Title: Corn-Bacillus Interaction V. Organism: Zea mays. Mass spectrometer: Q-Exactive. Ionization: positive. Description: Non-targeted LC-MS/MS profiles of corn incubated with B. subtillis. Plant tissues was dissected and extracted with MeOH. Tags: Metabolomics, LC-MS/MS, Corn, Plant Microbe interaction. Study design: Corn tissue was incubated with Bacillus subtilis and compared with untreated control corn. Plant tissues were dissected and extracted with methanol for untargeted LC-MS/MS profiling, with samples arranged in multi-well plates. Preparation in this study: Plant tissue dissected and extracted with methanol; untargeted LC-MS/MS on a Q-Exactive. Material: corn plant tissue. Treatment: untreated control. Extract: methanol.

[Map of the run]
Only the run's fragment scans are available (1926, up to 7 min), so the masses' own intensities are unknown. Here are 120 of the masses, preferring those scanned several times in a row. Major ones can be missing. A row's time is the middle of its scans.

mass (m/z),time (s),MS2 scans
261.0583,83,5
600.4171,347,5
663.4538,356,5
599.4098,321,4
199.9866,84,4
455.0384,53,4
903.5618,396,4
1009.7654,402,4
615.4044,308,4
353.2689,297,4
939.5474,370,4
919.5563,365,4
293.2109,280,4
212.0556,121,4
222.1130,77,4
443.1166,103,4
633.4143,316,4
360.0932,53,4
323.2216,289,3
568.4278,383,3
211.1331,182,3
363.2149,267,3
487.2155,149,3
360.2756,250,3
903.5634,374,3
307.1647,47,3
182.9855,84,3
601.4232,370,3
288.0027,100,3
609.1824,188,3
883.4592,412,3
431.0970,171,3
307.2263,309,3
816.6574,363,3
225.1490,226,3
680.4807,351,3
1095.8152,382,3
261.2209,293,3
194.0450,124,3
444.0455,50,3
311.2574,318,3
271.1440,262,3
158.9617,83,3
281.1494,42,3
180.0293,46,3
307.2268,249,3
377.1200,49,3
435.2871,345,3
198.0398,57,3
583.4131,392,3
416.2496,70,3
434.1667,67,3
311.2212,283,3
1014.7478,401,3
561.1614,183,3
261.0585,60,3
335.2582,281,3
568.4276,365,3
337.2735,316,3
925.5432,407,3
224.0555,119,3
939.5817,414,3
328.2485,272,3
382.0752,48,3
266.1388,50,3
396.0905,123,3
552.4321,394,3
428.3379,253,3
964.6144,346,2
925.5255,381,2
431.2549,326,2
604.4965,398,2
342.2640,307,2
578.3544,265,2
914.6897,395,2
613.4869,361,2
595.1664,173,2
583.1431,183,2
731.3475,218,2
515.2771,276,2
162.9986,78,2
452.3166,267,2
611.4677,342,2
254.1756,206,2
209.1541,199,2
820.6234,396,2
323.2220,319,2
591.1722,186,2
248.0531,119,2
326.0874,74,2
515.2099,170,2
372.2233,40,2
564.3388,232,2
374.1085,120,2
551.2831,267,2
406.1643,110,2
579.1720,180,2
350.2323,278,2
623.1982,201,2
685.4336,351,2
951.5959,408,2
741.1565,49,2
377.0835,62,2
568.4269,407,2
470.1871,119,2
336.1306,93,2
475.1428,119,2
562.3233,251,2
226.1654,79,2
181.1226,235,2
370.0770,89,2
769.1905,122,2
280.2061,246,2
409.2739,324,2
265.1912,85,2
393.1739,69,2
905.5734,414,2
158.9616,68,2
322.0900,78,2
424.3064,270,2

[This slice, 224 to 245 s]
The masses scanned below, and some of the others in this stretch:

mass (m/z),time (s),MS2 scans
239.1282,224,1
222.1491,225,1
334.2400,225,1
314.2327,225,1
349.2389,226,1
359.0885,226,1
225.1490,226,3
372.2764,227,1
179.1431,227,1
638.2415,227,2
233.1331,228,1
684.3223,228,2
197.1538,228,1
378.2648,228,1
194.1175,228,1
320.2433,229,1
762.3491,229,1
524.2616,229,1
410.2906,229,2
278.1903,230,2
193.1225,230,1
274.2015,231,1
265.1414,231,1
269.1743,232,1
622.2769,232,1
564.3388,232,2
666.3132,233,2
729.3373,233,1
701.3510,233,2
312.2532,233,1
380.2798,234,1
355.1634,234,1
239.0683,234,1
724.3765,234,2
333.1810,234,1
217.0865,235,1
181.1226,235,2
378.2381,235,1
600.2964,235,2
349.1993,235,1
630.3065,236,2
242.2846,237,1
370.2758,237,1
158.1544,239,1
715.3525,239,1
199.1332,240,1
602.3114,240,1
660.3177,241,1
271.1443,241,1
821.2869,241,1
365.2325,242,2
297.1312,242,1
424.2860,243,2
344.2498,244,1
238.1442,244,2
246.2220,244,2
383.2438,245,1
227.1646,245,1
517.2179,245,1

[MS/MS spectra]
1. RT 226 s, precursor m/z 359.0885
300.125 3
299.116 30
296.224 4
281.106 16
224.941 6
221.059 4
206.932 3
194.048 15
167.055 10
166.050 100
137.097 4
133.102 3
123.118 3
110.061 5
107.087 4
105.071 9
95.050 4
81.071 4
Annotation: Ion formula probably C17H15N2O7+. Confidence 0.58.
Ranked candidates for C17H14N2O7 [M+H]+: COC(=O)c1ccc2oc(=O)n(Cc3cc([N+](=O)[O-])ccc3OC)c2c1: 0.33; COc1ccc([N+](=O)[O-])cc1CN1C(=O)COc2cc(C(=O)O)ccc21: 0.04; other: 0.63

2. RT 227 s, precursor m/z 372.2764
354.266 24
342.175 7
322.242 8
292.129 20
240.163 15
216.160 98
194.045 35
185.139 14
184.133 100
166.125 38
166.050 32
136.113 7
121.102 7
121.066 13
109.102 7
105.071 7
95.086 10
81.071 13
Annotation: Mass differences fit H2O to 354.266. Ion formula probably C20H38NO5+. This scan alone may not settle the call. Confidence 0.67.

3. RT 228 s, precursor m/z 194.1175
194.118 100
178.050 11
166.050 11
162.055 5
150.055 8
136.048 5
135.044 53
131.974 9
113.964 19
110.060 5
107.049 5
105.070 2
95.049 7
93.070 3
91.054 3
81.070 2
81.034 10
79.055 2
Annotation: Mass differences fit C3H9N to 135.044. Ion C11H16NO2+, likely [M+H]+ of C11H15NO2; structure open. Confidence 0.72.

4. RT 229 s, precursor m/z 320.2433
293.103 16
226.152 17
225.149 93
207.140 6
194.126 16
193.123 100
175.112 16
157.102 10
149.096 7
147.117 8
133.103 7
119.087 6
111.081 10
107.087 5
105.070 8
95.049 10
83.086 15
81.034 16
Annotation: Ion formula probably C16H34NO5+. The call may need more than this one scan. Confidence 0.70.

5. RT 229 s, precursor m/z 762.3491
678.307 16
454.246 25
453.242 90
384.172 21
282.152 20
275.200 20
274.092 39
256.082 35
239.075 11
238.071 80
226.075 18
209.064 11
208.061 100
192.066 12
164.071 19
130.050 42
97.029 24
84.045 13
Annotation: By mass alone: 130.050 C5H8NO3+, 97.029 C5H5O2+, 84.045 C4H6NO+.

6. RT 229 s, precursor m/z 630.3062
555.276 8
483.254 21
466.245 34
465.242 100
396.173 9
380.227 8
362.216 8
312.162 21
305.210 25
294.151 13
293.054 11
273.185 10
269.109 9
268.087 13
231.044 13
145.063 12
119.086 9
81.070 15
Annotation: By mass alone: 119.086 C9H11+, 81.070 C6H9+.

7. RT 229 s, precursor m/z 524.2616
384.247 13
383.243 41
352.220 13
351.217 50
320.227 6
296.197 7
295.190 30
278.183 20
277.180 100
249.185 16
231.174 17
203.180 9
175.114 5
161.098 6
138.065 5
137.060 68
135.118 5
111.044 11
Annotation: Mass differences fit C2H8NO4P to 383.243. By mass alone: 111.044 C6H7O2+. Formula candidates: C26H42N3O4S2+, score 0.11.

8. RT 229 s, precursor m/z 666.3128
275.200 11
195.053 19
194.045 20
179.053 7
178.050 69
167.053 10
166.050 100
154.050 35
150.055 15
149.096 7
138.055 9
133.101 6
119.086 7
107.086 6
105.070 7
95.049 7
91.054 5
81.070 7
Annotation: By mass alone: 154.050 C7H8NO3+, 138.055 C7H8NO2+, 119.086 C9H11+, 95.049 C6H7O+, 81.070 C6H9+. Formula candidates: C33H48NO13+, score 0.52. Top candidate: [M+NH4]+ of C33H44O13.

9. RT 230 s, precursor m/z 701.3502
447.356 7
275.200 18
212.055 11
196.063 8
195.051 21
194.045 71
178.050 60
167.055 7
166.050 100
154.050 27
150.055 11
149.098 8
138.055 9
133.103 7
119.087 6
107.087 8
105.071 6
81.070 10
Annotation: By mass alone: 154.050 C7H8NO3+, 138.055 C7H8NO2+, 81.070 C6H9+.

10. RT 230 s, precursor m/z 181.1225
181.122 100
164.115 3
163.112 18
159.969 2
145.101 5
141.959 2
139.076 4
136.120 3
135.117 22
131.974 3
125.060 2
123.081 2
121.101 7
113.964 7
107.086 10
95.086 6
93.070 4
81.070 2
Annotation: Mass differences fit H2O to 163.112, 2 H2O to 145.101, C3H6 to 139.076, CH2O2 to 135.117. [M+H]+ of C11H16O2, probably Dihydroactinidiolide, CC1(C)CCCC2(C)OC(=O)C=C12. Confidence 0.82.
Ranked candidates for C11H16O2 [M+H]+: Dihydroactinidiolide, CC1(C)CCCC2(C)OC(=O)C=C12: 0.82; other: 0.18

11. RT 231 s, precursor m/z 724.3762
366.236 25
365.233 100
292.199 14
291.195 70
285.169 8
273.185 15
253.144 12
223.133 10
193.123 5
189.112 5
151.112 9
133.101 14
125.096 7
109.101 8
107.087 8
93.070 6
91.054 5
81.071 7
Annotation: Ion C33H58NO16+, likely [M+NH4]+ of C33H54O16; structure open. Another ion of the same compound would help confirm this. Confidence 0.73.

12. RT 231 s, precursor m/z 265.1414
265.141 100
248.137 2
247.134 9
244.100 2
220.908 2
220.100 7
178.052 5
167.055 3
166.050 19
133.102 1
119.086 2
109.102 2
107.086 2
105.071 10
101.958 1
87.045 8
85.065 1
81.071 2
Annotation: Ion formula probably C13H22NaO4+. This scan alone may not settle the call.

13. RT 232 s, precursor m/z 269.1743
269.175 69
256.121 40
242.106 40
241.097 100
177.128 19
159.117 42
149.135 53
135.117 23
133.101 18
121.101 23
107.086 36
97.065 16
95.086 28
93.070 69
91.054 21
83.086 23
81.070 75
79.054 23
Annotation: The ion is C15H25O4+. Confidence 1.00.

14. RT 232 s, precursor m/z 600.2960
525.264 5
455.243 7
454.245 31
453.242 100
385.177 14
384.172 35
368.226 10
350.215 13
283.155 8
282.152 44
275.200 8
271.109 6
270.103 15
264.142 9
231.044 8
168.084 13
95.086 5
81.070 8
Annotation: Ion formula probably C28H46N3O9S+. Another ion of the same compound would help confirm this. Confidence 0.68.

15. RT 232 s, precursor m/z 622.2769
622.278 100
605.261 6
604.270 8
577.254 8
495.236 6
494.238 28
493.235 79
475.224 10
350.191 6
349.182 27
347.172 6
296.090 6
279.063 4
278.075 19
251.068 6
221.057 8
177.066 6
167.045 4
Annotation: Mass differences fit CH3NO to 577.254, C5H7NO3 to 493.235. Formula candidates: C33H40N3O9+, score 0.19.

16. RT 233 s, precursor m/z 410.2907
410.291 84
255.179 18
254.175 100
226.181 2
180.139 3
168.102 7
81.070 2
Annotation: Ion formula probably C23H40NO5+. This scan alone may not settle the call. Confidence 0.79.

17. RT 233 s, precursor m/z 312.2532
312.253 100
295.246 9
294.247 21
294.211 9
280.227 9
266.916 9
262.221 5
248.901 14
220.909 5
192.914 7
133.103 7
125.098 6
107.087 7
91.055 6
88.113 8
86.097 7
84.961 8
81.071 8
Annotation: Mass differences fit CH4O to 280.227. Ion formula probably C18H34NO3+.

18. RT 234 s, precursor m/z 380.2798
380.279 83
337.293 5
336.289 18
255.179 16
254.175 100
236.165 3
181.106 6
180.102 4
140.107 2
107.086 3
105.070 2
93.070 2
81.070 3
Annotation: Mass differences fit CO2 to 336.289. Ion formula probably C22H38NO4+. Confidence 0.63.

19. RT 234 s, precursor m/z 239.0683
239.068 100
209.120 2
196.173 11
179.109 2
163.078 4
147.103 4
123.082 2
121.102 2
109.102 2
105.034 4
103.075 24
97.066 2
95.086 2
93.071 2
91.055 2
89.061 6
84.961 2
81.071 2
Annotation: The ion is C13H12NaO3+. Another ion of the same compound would help confirm this.

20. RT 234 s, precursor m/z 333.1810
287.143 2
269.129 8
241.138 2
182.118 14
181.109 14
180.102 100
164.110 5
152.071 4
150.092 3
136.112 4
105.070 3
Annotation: Formula candidates: C18H25N2O4+, score 0.60.

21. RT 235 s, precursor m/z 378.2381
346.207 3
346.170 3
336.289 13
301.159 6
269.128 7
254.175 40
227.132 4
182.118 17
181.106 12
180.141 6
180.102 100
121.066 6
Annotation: Formula candidates: C20H32N3O4+, score 0.09.

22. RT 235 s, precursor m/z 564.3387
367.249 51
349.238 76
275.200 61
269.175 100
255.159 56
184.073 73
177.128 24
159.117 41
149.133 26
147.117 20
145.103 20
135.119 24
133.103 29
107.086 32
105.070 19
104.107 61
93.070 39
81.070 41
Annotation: By mass alone: 159.117 C12H15+, 107.086 C8H11+, 104.107 C5H14NO+, 93.070 C7H9+, 81.070 C6H9+. Often a marker: 104.107 (choline); isomers are possible.

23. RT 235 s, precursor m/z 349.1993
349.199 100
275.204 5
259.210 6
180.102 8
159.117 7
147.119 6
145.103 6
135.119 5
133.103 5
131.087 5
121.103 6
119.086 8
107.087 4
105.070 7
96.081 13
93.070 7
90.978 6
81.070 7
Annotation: Ion formula probably C20H29O5+. This scan alone may not settle the call.

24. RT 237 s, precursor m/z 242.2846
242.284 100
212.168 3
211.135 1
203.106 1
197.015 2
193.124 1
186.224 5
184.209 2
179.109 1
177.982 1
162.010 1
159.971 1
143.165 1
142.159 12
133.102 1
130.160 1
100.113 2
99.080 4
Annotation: The ion is C16H36N+.

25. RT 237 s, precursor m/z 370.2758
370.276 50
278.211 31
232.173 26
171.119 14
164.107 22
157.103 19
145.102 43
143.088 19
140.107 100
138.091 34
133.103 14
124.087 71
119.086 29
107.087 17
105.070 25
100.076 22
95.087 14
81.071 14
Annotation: By mass alone: 145.102 C11H13+, 140.107 C8H14NO+, 124.087 C6H10N3+, 119.086 C9H11+, 105.070 C8H9+.

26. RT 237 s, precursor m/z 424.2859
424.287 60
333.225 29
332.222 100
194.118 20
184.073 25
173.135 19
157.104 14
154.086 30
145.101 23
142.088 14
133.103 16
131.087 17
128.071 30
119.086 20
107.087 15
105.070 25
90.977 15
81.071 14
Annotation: By mass alone: 154.086 C8H12NO2+, 145.101 C11H13+, 128.071 C6H10NO2+, 119.086 C9H11+, 105.070 C8H9+.

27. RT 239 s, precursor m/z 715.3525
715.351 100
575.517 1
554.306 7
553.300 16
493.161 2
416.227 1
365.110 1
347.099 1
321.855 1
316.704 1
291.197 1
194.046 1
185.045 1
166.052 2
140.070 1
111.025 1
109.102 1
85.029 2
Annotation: Mass differences fit C6H10O5 to 553.300. Ion C33H56NaO15+, likely [M+Na]+ of C33H56O15; structure open. Another ion of the same compound would help confirm this. Confidence 0.77.

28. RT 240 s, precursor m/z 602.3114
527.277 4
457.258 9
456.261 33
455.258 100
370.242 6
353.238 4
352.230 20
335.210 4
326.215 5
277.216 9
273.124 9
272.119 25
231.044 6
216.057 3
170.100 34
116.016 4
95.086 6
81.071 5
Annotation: Ion formula probably C28H48N3O9S+. Another ion of the same compound would help confirm this. Confidence 0.69.

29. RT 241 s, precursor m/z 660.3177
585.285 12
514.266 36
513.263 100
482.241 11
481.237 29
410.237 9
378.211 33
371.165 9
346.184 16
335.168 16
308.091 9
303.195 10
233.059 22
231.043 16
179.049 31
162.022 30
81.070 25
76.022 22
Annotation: Mass differences fit C2H5NO2 to 585.285. By mass alone: 81.070 C6H9+.

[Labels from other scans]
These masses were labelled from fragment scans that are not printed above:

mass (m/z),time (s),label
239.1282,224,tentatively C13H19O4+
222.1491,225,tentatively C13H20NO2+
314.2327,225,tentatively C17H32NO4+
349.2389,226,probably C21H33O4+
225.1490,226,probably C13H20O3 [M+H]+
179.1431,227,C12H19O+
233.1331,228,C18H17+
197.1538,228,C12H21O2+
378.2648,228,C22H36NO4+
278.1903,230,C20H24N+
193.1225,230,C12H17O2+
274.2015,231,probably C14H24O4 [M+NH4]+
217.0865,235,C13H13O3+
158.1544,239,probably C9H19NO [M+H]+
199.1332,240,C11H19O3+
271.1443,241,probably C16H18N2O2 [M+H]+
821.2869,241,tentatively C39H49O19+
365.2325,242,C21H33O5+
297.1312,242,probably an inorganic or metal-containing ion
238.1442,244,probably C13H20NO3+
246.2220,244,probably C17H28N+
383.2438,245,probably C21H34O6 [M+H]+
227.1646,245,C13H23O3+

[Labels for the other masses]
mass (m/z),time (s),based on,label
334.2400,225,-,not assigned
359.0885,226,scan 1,tentatively C17H15N2O7+
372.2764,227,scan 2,tentatively C20H38NO5+
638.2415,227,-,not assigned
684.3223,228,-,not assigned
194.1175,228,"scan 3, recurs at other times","probably C11H15NO2 [M+H]+ (perhaps background, or a peak's tail)"
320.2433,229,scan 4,tentatively C16H34NO5+
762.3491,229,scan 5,not assigned
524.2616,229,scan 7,not assigned
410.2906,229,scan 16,tentatively C23H40NO5+
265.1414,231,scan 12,tentatively C13H22NaO4+
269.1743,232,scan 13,C15H25O4+
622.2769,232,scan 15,not assigned
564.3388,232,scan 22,not assigned
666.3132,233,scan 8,not assigned
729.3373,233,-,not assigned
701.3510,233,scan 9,not assigned
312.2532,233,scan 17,tentatively C18H34NO3+
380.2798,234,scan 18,tentatively C22H38NO4+
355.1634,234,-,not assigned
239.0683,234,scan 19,probably C13H12NaO3+
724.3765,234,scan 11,probably C33H54O16 [M+NH4]+
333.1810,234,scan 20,not assigned
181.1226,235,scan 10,"likely Dihydroactinidiolide, C11H16O2 [M+H]+"
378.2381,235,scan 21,not assigned
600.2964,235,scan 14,tentatively C28H46N3O9S+
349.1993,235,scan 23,tentatively C20H29O5+
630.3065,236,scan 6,not assigned
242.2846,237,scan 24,probably C16H36N+
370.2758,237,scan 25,not assigned
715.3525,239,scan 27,probably C33H56O15 [M+Na]+
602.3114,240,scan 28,tentatively C28H48N3O9S+
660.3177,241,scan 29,not assigned
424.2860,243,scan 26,not assigned
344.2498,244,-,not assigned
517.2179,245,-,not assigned